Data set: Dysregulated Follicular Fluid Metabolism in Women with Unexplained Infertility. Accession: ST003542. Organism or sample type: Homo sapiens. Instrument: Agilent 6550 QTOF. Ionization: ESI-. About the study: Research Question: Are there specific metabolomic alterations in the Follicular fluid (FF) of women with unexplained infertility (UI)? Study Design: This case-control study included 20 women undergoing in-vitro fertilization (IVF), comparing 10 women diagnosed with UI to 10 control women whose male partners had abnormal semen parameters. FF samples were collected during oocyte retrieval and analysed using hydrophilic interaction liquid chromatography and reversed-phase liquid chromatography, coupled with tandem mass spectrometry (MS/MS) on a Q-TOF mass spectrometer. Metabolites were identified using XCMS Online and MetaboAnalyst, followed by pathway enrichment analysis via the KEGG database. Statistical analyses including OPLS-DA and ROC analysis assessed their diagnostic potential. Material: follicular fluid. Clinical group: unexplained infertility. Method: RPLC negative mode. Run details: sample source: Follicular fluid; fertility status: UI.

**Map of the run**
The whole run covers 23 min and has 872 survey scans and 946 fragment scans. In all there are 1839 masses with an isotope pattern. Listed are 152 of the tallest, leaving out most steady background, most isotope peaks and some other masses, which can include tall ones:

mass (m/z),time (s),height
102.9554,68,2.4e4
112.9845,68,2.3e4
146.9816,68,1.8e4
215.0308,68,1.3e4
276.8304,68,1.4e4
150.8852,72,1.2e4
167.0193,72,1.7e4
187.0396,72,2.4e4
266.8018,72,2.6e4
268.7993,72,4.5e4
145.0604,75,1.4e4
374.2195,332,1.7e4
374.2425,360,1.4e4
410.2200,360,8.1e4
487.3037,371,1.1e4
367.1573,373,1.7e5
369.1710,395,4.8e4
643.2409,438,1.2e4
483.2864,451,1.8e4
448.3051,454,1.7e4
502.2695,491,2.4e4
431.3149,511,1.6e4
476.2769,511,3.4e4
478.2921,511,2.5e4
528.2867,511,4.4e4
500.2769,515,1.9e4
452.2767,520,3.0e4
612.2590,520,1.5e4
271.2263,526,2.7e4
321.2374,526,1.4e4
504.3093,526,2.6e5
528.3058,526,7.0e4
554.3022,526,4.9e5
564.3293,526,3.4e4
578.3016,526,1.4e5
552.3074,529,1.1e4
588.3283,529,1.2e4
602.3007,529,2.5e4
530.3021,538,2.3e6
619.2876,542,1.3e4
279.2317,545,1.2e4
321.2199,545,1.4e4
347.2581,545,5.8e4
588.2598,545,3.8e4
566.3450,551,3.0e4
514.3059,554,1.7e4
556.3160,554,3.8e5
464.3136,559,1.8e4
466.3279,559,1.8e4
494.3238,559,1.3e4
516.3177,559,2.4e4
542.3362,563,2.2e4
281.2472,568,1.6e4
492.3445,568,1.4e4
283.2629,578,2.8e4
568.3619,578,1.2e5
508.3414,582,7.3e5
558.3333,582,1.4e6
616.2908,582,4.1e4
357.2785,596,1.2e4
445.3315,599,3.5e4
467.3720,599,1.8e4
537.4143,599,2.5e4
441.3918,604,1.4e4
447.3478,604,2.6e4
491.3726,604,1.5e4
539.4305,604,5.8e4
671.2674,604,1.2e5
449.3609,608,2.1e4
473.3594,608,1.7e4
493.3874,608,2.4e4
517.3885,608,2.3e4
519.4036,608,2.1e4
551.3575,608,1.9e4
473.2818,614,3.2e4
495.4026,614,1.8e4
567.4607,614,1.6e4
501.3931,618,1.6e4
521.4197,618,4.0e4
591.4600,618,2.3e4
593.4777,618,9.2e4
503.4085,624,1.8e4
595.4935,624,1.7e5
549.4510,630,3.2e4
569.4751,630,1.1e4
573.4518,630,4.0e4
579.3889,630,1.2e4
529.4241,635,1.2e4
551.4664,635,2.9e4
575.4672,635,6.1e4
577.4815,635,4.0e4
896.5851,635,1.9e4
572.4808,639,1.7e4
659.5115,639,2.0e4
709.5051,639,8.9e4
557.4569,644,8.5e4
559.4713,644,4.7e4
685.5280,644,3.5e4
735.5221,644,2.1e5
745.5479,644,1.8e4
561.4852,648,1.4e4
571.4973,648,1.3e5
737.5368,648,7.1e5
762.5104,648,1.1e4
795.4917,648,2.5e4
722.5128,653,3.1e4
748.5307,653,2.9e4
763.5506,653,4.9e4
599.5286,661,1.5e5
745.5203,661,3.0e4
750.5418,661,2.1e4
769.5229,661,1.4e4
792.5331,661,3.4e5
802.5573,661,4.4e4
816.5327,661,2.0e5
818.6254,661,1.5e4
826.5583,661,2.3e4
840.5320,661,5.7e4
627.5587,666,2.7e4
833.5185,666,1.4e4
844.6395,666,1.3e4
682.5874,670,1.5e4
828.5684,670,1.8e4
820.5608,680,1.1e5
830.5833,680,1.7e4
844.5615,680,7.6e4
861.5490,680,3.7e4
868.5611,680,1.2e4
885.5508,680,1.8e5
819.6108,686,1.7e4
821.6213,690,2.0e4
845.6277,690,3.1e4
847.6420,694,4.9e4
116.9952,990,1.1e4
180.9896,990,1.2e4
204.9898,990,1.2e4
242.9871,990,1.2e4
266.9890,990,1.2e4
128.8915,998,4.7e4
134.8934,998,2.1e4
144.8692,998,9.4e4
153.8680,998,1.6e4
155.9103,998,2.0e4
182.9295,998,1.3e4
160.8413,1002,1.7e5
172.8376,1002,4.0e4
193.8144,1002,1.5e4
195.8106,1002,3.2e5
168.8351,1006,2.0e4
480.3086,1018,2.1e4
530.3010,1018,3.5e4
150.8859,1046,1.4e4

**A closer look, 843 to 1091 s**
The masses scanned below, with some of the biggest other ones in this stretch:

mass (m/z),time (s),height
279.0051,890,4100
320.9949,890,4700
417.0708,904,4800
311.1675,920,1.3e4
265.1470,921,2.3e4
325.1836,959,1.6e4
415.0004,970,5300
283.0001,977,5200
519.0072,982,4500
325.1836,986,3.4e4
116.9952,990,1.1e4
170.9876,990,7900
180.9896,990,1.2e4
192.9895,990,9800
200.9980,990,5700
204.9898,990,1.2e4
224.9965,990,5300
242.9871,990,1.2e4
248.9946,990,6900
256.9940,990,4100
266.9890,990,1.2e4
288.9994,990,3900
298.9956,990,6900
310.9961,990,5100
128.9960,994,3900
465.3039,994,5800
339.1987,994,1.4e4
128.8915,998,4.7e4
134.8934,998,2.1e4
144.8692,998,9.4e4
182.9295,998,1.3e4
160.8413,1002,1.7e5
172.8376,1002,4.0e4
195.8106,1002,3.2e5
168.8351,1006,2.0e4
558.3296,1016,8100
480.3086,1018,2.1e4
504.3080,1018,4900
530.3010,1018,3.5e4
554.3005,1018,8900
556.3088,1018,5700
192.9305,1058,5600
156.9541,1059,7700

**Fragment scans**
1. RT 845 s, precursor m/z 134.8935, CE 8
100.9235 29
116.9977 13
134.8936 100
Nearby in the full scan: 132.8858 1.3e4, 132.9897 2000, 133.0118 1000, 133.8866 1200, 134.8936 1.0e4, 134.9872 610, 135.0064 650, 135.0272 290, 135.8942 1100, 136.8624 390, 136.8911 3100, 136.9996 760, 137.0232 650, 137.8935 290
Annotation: Likely inorganic or metal-containing ion.

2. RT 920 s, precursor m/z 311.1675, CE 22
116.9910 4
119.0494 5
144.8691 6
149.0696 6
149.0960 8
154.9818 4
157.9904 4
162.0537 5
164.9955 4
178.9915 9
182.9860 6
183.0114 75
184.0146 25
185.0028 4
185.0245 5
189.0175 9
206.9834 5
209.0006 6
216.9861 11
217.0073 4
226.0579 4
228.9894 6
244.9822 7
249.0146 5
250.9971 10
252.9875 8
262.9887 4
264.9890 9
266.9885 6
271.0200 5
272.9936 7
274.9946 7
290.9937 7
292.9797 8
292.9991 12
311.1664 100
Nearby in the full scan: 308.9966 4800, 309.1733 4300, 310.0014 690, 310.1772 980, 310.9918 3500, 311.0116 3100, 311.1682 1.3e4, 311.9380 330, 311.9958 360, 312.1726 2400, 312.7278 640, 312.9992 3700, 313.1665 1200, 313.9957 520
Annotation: Ion formula probably C17H27O3S-. The call may need more than this one scan.

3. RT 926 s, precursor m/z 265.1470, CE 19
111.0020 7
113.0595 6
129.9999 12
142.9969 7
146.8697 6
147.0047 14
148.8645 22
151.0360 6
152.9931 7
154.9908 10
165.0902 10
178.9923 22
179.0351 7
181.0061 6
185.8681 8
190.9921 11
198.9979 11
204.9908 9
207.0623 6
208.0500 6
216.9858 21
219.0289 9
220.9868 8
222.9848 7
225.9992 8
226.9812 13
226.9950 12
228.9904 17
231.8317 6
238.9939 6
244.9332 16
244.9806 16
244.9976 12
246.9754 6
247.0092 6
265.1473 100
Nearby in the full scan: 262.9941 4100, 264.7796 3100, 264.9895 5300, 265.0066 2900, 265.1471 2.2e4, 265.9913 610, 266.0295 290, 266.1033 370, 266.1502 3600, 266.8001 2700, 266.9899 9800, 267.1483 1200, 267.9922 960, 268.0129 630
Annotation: Formula: undetermined. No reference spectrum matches.

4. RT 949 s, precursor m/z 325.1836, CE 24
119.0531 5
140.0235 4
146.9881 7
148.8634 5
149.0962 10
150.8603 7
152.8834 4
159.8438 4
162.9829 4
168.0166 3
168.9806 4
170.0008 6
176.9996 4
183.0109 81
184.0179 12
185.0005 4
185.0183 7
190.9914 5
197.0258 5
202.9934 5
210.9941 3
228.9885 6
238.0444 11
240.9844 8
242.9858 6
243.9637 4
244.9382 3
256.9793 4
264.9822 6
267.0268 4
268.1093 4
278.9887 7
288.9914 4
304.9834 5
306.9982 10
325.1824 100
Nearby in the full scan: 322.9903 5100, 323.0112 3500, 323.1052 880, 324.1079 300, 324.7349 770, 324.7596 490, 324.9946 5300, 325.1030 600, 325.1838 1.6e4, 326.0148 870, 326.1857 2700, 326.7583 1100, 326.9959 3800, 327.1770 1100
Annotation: Ion formula probably C18H29O3S-. This scan alone may not settle the call.
Ranked candidates for C18H30O3S [M-H]-:
Dodecylbenzenesulfonic acid, CCCCCCCCCCCCc1ccc(S(=O)(=O)O)cc1, p=0.17
4-dodecan-3-ylbenzenesulfonic acid, CCCCCCCCCC(CC)c1ccc(S(=O)(=O)O)cc1, p=0.03
not listed, p=0.80
Assigned peaks:
m/z 325.1824 C18H29O3S- precursor
m/z 197.0258 C9H9O3S-
m/z 184.0179 C8H8O3S-•
m/z 183.0109 C8H7O3S-
m/z 149.0962 C10H13O-
m/z 119.0531 C5H11OS-

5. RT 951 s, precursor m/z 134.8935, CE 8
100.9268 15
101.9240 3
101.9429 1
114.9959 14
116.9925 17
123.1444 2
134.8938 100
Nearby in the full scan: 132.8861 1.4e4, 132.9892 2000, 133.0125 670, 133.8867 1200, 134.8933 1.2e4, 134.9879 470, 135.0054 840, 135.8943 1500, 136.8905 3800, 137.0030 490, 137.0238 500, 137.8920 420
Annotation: Likely inorganic or metal-containing ion. This scan alone may not settle the call.

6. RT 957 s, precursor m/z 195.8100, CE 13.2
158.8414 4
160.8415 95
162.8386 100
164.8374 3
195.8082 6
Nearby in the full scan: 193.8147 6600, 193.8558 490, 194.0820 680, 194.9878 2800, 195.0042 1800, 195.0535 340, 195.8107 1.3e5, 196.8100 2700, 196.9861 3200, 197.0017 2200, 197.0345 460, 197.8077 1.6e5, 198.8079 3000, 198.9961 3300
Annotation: Likely inorganic or metal-containing ion.

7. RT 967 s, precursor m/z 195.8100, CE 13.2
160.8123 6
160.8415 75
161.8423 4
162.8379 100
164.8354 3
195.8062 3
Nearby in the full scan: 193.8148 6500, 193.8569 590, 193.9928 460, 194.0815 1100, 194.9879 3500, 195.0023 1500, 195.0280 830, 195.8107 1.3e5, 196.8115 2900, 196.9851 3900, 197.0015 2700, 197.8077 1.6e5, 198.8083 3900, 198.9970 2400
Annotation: Likely inorganic or metal-containing ion.

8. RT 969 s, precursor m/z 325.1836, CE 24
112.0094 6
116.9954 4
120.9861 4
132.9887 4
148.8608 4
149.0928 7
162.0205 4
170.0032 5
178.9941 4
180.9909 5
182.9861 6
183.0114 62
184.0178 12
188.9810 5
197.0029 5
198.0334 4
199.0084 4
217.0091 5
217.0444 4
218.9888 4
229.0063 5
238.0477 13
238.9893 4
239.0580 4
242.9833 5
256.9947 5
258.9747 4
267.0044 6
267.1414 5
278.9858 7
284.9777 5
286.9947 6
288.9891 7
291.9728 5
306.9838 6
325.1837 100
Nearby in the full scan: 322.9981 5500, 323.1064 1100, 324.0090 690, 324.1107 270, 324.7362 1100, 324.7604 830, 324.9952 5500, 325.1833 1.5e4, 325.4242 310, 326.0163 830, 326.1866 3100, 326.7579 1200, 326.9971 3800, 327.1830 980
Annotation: Ion formula probably C18H29O3S-. This scan alone may not settle the call.
Ranked candidates for C18H30O3S [M-H]-:
2-dodecylbenzenesulfonic acid, CCCCCCCCCCCCc1ccccc1S(=O)(=O)O, p=0.17
4-dodecan-3-ylbenzenesulfonic acid, CCCCCCCCCC(CC)c1ccc(S(=O)(=O)O)cc1, p=0.05
Dodecylbenzenesulfonic acid, CCCCCCCCCCCCc1ccc(S(=O)(=O)O)cc1, p=0.04
not listed, p=0.74
Assigned peaks:
m/z 325.1837 C18H29O3S- precursor
m/z 267.1414 C15H23O2S- (C3H6O lost)
m/z 184.0178 C8H8O3S-•
m/z 183.0114 C8H7O3S-

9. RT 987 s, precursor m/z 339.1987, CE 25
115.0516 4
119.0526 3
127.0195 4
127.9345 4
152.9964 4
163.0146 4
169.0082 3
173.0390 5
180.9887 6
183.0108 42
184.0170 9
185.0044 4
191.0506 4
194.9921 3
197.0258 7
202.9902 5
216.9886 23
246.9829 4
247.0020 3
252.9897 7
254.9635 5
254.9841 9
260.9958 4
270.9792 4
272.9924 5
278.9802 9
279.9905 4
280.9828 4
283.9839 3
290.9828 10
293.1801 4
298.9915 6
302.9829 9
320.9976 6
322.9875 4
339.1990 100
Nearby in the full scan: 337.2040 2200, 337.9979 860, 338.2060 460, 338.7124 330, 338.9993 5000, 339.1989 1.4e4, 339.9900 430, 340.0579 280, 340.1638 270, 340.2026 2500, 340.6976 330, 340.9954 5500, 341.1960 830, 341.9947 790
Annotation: Ion formula probably C19H31O3S-. This scan alone may not settle the call.

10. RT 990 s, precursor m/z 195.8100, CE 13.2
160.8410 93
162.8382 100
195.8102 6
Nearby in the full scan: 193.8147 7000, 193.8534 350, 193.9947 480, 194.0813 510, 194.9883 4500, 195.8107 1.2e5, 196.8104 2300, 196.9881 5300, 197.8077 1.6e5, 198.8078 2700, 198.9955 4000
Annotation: Likely inorganic or metal-containing ion.

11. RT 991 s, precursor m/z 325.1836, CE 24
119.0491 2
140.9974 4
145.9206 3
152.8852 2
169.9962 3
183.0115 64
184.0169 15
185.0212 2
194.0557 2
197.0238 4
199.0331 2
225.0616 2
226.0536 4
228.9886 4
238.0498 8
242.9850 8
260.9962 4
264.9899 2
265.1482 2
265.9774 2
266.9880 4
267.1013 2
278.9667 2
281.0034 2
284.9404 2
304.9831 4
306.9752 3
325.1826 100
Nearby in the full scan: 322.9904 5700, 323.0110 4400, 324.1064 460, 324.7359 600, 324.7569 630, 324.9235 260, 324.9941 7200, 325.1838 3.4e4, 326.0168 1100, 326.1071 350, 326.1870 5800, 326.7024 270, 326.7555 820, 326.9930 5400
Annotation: Ion formula probably C18H29O3S-. Class: Benzene and substituted derivatives.
Ranked candidates for C18H30O3S [M-H]-:
Dodecylbenzenesulfonic acid, CCCCCCCCCCCCc1ccc(S(=O)(=O)O)cc1, p=0.26
not listed, p=0.74
Assigned peaks:
m/z 325.1826 C18H29O3S- precursor
m/z 183.0115 C8H7O3S-

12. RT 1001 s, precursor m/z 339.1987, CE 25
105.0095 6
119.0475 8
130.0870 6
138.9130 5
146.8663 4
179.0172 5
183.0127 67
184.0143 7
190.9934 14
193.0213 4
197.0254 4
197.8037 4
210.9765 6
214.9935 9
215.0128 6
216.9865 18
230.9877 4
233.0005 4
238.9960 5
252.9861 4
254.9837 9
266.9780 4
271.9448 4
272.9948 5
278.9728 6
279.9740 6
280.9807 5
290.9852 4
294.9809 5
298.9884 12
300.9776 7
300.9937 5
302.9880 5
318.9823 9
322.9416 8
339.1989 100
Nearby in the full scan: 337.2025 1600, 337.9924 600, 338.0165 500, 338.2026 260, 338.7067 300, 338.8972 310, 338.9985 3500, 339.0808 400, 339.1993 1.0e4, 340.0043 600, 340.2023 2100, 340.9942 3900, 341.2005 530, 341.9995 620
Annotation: Ion formula probably C19H31O3S-. This scan alone may not settle the call.

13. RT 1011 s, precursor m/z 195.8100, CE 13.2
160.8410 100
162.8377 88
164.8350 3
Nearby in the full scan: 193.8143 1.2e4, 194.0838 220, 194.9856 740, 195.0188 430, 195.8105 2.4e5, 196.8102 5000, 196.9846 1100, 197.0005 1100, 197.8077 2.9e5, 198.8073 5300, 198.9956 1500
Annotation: Likely inorganic or metal-containing ion.

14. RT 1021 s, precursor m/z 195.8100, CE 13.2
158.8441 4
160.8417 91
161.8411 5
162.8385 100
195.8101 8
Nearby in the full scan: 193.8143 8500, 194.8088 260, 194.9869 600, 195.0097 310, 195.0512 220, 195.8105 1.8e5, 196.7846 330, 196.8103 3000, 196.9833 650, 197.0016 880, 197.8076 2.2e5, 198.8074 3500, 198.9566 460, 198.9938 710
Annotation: Likely inorganic or metal-containing ion.

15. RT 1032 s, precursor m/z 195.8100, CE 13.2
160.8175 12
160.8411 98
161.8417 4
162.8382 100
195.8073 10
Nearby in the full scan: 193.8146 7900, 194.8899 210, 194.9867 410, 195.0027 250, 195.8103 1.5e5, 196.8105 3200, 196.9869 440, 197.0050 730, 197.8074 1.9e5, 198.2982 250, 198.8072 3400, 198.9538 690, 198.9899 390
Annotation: Likely inorganic or metal-containing ion.

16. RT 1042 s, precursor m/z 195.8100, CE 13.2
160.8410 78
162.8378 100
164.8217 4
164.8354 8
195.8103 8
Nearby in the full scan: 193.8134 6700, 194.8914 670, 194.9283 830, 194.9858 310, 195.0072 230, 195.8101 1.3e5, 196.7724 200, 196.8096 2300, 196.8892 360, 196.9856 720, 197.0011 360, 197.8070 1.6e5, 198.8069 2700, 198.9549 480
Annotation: Likely inorganic or metal-containing ion.

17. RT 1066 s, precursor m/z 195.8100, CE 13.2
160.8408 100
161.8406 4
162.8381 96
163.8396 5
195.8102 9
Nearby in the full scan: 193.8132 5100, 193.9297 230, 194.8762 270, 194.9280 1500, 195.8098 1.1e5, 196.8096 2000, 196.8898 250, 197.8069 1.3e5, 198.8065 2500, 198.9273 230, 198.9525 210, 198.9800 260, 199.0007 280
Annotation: Likely inorganic or metal-containing ion.

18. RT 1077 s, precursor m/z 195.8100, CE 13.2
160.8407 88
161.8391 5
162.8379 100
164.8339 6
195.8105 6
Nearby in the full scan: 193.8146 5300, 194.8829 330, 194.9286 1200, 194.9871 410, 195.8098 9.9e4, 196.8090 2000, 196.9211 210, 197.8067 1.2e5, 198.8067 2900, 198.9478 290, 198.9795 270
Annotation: Likely inorganic or metal-containing ion.

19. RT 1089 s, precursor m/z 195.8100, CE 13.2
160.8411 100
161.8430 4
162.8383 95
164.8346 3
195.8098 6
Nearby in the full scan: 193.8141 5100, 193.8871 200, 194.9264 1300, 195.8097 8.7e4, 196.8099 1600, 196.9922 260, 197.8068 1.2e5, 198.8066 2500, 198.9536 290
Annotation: Likely inorganic or metal-containing ion.

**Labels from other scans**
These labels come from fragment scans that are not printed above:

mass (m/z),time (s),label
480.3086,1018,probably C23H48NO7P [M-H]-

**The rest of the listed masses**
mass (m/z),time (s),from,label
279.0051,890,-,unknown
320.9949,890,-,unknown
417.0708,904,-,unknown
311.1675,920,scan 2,tentatively C17H27O3S-
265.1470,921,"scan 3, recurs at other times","unknown (perhaps background, or a peak's tail)"
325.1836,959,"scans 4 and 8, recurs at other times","tentatively C18H29O3S- (perhaps background, or a peak's tail)"
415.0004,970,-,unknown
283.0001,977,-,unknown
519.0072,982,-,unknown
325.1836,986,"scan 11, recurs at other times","tentatively C18H29O3S- (perhaps background, or a peak's tail)"
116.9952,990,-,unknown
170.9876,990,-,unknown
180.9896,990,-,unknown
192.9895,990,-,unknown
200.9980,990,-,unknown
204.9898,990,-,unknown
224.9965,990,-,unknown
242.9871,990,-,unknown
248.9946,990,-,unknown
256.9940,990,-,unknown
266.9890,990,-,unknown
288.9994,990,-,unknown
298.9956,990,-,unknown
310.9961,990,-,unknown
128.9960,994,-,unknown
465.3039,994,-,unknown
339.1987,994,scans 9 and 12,tentatively C19H31O3S-
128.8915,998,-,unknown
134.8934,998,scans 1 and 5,probably an inorganic or metal-containing ion
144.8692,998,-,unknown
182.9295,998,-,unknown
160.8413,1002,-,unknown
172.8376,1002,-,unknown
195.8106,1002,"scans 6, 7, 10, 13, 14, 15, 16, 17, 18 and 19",probably an inorganic or metal-containing ion
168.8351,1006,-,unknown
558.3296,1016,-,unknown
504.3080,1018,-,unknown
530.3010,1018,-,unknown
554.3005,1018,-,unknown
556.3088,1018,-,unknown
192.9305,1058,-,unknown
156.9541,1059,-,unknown